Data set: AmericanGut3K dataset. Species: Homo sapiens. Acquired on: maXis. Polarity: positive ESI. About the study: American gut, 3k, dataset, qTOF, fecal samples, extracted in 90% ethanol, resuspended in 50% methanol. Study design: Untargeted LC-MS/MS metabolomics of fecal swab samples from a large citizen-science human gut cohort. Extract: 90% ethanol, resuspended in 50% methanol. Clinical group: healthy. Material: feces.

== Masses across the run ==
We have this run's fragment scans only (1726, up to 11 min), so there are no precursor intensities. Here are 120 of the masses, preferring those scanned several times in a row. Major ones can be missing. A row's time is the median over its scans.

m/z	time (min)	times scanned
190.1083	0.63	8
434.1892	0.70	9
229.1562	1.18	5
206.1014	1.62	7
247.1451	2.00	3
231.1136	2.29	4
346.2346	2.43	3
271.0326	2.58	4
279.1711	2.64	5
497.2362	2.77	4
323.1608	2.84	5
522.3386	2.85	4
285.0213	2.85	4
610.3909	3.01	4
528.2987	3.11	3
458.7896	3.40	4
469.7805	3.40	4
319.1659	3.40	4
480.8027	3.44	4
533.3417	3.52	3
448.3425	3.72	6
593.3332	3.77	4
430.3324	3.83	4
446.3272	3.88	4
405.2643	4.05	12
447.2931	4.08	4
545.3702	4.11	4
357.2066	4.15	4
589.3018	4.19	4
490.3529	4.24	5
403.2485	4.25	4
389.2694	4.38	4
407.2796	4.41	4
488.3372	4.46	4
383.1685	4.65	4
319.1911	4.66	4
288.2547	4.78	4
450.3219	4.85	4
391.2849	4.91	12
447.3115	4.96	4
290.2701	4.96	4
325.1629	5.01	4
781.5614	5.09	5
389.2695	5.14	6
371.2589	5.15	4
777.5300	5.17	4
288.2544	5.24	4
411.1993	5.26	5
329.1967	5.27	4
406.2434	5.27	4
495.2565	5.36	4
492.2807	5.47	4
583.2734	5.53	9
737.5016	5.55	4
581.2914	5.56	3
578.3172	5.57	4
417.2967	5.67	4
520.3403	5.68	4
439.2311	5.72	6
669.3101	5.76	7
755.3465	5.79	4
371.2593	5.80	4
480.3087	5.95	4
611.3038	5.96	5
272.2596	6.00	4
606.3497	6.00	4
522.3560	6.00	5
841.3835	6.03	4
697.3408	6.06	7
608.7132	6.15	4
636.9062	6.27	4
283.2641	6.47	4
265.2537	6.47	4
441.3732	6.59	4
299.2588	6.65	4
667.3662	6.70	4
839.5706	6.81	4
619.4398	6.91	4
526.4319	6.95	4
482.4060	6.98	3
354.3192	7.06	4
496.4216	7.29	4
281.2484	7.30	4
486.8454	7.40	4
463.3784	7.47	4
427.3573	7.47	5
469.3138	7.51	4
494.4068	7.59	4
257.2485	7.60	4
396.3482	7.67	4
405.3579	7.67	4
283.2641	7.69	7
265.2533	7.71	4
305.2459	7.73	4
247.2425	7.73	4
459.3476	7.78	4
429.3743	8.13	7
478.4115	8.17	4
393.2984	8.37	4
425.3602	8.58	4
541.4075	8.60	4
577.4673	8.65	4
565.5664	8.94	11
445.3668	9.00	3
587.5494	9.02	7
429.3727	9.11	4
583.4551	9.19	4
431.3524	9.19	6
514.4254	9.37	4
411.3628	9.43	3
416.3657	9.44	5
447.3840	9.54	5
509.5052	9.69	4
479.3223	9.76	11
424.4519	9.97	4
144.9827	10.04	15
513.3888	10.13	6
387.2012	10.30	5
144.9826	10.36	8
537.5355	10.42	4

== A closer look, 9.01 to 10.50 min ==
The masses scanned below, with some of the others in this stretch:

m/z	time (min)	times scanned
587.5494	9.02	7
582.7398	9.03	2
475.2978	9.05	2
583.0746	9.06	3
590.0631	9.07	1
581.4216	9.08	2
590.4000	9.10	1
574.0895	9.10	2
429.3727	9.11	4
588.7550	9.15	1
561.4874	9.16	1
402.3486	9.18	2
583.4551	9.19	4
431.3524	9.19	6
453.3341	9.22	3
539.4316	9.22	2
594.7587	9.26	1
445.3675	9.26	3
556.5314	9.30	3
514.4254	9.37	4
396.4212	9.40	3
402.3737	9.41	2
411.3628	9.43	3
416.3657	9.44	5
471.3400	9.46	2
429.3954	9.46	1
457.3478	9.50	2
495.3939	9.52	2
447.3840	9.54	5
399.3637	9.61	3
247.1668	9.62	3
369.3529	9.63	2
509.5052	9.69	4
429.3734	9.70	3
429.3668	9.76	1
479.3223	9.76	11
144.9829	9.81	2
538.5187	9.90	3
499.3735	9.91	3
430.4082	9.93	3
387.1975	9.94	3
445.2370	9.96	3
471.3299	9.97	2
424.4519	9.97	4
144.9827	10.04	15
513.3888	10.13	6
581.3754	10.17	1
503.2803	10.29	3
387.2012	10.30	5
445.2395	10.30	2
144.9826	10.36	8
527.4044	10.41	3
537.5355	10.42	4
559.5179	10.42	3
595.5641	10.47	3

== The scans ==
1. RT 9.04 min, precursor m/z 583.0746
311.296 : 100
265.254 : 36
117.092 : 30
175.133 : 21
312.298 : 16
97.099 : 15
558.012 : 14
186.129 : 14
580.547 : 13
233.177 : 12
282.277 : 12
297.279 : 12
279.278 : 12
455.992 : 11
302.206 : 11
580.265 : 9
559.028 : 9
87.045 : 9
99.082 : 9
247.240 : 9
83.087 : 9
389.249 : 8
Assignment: Small ions: 87.045 C4H7O2+, 83.087 C6H11+.

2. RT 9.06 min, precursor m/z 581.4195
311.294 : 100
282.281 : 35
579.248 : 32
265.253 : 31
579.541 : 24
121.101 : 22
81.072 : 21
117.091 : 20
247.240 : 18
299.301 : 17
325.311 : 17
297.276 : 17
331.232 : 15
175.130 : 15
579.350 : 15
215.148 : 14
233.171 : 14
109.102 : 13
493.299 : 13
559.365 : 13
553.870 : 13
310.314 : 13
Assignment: Tentative composition C35H58NaO5+. This ion alone may not settle the call. Some main peaks are unassigned, so the spectrum may be mixed.

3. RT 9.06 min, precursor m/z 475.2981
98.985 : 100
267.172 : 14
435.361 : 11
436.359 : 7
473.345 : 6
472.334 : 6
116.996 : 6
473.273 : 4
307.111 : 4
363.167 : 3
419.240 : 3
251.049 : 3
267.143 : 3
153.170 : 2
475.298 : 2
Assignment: Tentative composition C28H44O4P+. This scan alone may not settle the call.
Ranked candidates for C28H43O4P [M+H]+:
- CC(C)(C)CC(C)(C)c1ccc(OP(=O)(O)Oc2ccc(C(C)(C)CC(C)(C)C)cc2)cc1 (0.12)
- bis(2,4-ditert-butylphenyl) hydrogen phosphate, CC(C)(C)c1ccc(OP(=O)(O)Oc2ccc(C(C)(C)C)cc2C(C)(C)C)c(C(C)(C)C)c1 (0.04)
- other (0.84)

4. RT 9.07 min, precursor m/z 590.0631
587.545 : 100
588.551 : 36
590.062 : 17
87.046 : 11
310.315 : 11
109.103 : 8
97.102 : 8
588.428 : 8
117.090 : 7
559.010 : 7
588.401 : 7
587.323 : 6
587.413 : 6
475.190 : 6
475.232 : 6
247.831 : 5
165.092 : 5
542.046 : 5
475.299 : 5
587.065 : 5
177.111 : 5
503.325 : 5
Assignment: Likely inorganic or metal-containing ion. This scan alone may not settle the call.

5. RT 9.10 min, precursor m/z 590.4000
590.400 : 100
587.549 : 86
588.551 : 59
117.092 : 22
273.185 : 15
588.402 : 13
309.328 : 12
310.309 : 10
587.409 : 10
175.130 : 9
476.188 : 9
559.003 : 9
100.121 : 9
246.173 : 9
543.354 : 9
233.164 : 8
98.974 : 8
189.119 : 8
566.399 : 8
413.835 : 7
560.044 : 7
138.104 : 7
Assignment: Small ions: 117.092 C6H13O2+.

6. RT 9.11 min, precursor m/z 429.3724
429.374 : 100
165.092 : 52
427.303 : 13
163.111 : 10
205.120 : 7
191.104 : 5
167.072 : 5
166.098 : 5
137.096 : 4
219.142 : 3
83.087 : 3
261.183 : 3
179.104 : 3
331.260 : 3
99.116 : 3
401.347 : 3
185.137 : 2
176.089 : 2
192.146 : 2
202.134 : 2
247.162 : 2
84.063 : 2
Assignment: Composition C29H49O2+; not identified further. This scan alone may not settle the call.

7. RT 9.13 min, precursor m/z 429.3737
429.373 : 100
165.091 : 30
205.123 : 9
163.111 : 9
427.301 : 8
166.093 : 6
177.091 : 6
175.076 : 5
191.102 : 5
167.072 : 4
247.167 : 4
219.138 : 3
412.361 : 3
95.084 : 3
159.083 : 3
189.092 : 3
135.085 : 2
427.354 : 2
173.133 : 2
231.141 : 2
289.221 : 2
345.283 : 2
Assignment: Composition C29H49O2+; not identified further.

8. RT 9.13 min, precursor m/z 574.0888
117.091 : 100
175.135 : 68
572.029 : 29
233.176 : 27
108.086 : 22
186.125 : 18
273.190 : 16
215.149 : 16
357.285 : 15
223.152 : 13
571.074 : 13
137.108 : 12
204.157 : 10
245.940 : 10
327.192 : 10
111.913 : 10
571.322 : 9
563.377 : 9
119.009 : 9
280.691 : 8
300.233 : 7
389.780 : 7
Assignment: Small ions: 137.108 C8H13N2+, 117.091 C6H13O2+.

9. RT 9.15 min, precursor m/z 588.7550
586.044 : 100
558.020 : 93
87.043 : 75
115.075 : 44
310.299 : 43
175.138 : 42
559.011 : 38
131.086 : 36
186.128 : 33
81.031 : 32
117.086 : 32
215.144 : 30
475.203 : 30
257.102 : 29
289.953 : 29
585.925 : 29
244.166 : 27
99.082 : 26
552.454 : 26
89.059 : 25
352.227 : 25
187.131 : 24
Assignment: Small ions: 131.086 C10H11+, 89.059 C4H9O2+. Often a marker: 89.059 (polyethylene glycol unit); isomers are possible.

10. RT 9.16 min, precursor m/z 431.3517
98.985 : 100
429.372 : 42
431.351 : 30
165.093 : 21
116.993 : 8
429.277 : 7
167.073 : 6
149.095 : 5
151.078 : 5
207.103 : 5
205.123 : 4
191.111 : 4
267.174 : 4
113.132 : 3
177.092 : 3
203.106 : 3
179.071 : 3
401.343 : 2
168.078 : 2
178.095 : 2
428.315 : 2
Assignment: Tentative composition C28H47O3+. This scan alone may not settle the call. Some main peaks are unassigned, so the spectrum may be mixed.

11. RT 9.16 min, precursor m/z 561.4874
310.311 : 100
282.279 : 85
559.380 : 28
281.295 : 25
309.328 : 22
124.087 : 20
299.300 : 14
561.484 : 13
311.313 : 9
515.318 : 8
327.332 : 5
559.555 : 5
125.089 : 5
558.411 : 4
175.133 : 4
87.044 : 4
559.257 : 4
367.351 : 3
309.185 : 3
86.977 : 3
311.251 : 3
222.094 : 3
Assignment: Tentative composition C36H65O4+. This scan alone may not settle the call.

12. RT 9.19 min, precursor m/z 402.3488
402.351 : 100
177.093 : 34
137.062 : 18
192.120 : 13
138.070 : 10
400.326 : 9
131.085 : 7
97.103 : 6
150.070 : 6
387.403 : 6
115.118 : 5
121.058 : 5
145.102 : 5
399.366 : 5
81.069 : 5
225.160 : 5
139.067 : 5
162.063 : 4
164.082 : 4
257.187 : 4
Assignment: Small ions: 145.102 C11H13+, 131.085 C10H11+.

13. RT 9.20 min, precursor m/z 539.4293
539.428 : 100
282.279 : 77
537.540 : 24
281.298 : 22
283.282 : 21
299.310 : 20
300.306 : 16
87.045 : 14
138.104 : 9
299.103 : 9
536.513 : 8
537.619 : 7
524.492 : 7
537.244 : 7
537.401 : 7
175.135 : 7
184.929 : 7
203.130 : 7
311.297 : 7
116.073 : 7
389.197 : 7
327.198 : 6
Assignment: Tentative composition C30H60NaO6+. This ion alone may not settle the call. Some main peaks are unassigned, so the spectrum may be mixed.

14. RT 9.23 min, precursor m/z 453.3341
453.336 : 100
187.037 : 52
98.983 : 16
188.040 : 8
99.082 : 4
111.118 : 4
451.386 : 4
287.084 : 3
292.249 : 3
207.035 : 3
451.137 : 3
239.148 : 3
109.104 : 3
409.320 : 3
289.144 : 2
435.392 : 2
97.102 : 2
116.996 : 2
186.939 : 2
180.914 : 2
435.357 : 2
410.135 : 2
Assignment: Tentative composition C23H50O6P+. This scan alone may not settle the call.
Ranked candidates for C23H49O6P [M+H]+:
- 2,3-dihydroxypropyl icosyl hydrogen phosphate, CCCCCCCCCCCCCCCCCCCCOP(=O)(O)OCC(O)CO (0.08)
- CC(C)(CCCCCO)CCCCOCCCCC(C)(C)CCCCOP(=O)(O)O (0.03)
- other (0.89)

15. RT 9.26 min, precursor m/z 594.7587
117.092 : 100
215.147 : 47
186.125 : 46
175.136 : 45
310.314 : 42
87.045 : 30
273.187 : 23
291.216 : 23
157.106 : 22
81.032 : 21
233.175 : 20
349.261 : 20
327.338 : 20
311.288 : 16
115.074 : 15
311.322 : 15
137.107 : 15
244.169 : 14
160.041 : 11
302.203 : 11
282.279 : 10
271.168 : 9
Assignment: Small ions: 137.107 C8H13N2+.

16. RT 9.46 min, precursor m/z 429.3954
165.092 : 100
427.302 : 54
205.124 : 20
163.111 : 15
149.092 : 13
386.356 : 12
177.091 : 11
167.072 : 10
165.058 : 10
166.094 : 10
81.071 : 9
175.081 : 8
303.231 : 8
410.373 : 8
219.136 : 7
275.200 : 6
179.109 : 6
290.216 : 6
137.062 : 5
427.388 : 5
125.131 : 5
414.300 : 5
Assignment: Tentative composition C26H53O4+.

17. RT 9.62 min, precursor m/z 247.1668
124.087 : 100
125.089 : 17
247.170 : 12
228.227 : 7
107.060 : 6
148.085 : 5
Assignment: Assigned product ions: 124.087 C6H10N3+, 107.060 C6H7N2+. Composition C12H19N6+; not identified further.

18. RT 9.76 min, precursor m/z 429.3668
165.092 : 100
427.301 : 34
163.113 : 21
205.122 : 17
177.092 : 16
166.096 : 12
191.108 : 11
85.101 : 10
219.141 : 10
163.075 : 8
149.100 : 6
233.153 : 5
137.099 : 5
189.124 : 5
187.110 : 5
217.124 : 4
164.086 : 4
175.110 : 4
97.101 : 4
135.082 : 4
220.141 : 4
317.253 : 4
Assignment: Small ions: 163.113 C11H15O+, 85.101 C6H13+.

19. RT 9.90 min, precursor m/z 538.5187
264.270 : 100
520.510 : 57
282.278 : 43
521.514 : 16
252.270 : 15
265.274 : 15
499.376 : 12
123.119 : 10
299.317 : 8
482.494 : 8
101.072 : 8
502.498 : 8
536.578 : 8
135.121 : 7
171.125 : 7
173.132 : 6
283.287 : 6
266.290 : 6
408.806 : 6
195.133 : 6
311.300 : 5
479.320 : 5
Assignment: Peaks explained: 520.510 C34H66NO2+, 482.494 C31H64NO2+, 264.270 C18H34N+, 252.270 C17H34N+. Fragments are those of a ceramide. Mass fits Cer 18:1;O2/16:0, C34H67NO3, as [M+H]+.

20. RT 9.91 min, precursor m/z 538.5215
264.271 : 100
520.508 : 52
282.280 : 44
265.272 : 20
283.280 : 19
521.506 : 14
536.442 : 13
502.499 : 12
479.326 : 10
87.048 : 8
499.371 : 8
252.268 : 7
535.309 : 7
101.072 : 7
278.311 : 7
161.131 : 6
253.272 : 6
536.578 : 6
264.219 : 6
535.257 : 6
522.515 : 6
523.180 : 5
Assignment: Assigned ions: 502.499 C34H64NO+, 282.280 C18H36NO+, 264.271 C18H34N+. Lipid: Cer 18:1;O2/16:0 (C34H67NO3, [M+H]+). Double-bond positions are not determined.

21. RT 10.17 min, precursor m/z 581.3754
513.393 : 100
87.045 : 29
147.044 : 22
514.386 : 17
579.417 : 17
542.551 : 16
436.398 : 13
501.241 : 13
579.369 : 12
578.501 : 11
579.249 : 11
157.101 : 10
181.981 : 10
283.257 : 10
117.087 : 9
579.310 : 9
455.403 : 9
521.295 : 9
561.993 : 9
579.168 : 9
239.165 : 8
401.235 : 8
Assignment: Small ions: 157.101 C12H13+, 87.045 C4H7O2+.

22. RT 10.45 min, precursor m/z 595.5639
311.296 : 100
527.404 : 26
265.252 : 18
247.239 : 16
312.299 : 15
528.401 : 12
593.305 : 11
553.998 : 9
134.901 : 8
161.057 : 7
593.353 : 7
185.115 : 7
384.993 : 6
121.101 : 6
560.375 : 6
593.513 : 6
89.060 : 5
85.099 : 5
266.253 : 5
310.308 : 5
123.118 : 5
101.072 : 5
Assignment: Composition C38H75O4+; not identified further. This scan alone may not settle the call.

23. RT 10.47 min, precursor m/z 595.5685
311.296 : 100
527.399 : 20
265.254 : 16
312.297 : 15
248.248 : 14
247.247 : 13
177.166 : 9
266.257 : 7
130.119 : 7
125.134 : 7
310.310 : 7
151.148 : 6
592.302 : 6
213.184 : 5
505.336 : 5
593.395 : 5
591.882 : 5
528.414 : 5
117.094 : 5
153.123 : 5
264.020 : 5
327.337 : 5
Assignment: Composition C38H75O4+; not identified further. Likely class: Fatty Acyls.

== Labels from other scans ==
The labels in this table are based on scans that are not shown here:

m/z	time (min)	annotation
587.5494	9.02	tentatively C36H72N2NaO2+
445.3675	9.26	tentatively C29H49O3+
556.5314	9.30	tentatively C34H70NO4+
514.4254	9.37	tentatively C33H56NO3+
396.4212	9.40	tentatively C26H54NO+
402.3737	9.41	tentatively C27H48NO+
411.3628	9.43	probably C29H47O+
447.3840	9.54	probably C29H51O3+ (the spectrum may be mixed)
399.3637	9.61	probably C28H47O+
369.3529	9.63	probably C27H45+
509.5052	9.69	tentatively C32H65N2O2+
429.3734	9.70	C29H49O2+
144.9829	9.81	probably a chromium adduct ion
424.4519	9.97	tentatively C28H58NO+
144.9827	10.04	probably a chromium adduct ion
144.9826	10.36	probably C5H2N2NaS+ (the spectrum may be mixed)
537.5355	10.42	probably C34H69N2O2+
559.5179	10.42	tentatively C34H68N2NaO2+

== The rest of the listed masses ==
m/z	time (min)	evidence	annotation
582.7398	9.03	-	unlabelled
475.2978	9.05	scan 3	tentatively C28H44O4P+
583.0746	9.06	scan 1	unlabelled
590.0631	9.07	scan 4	probably an inorganic or metal-containing ion
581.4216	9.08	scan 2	tentatively C35H58NaO5+ (the spectrum may be mixed)
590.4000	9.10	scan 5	unlabelled
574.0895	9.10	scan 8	unlabelled
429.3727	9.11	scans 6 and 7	probably C29H49O2+
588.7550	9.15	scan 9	unlabelled
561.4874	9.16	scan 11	tentatively C36H65O4+
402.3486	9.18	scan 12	unlabelled
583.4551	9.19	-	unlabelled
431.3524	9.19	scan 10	tentatively C28H47O3+ (the spectrum may be mixed)
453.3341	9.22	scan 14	tentatively C23H50O6P+
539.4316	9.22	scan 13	tentatively C30H60NaO6+ (the spectrum may be mixed)
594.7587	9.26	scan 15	unlabelled
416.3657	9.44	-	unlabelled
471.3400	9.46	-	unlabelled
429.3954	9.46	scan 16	tentatively C26H53O4+
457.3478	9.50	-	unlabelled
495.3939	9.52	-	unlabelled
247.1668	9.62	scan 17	C12H19N6+
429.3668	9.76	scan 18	unlabelled
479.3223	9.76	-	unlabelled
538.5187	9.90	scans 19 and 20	Cer 18:1;O2/16:0, C34H67NO3 [M+H]+
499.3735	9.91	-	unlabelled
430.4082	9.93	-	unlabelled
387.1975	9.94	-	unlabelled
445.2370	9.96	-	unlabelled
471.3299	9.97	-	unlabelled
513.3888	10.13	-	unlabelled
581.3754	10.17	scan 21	unlabelled
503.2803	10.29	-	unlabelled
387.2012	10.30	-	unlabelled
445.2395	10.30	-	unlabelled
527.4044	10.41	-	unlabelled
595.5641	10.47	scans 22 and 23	probably C38H75O4+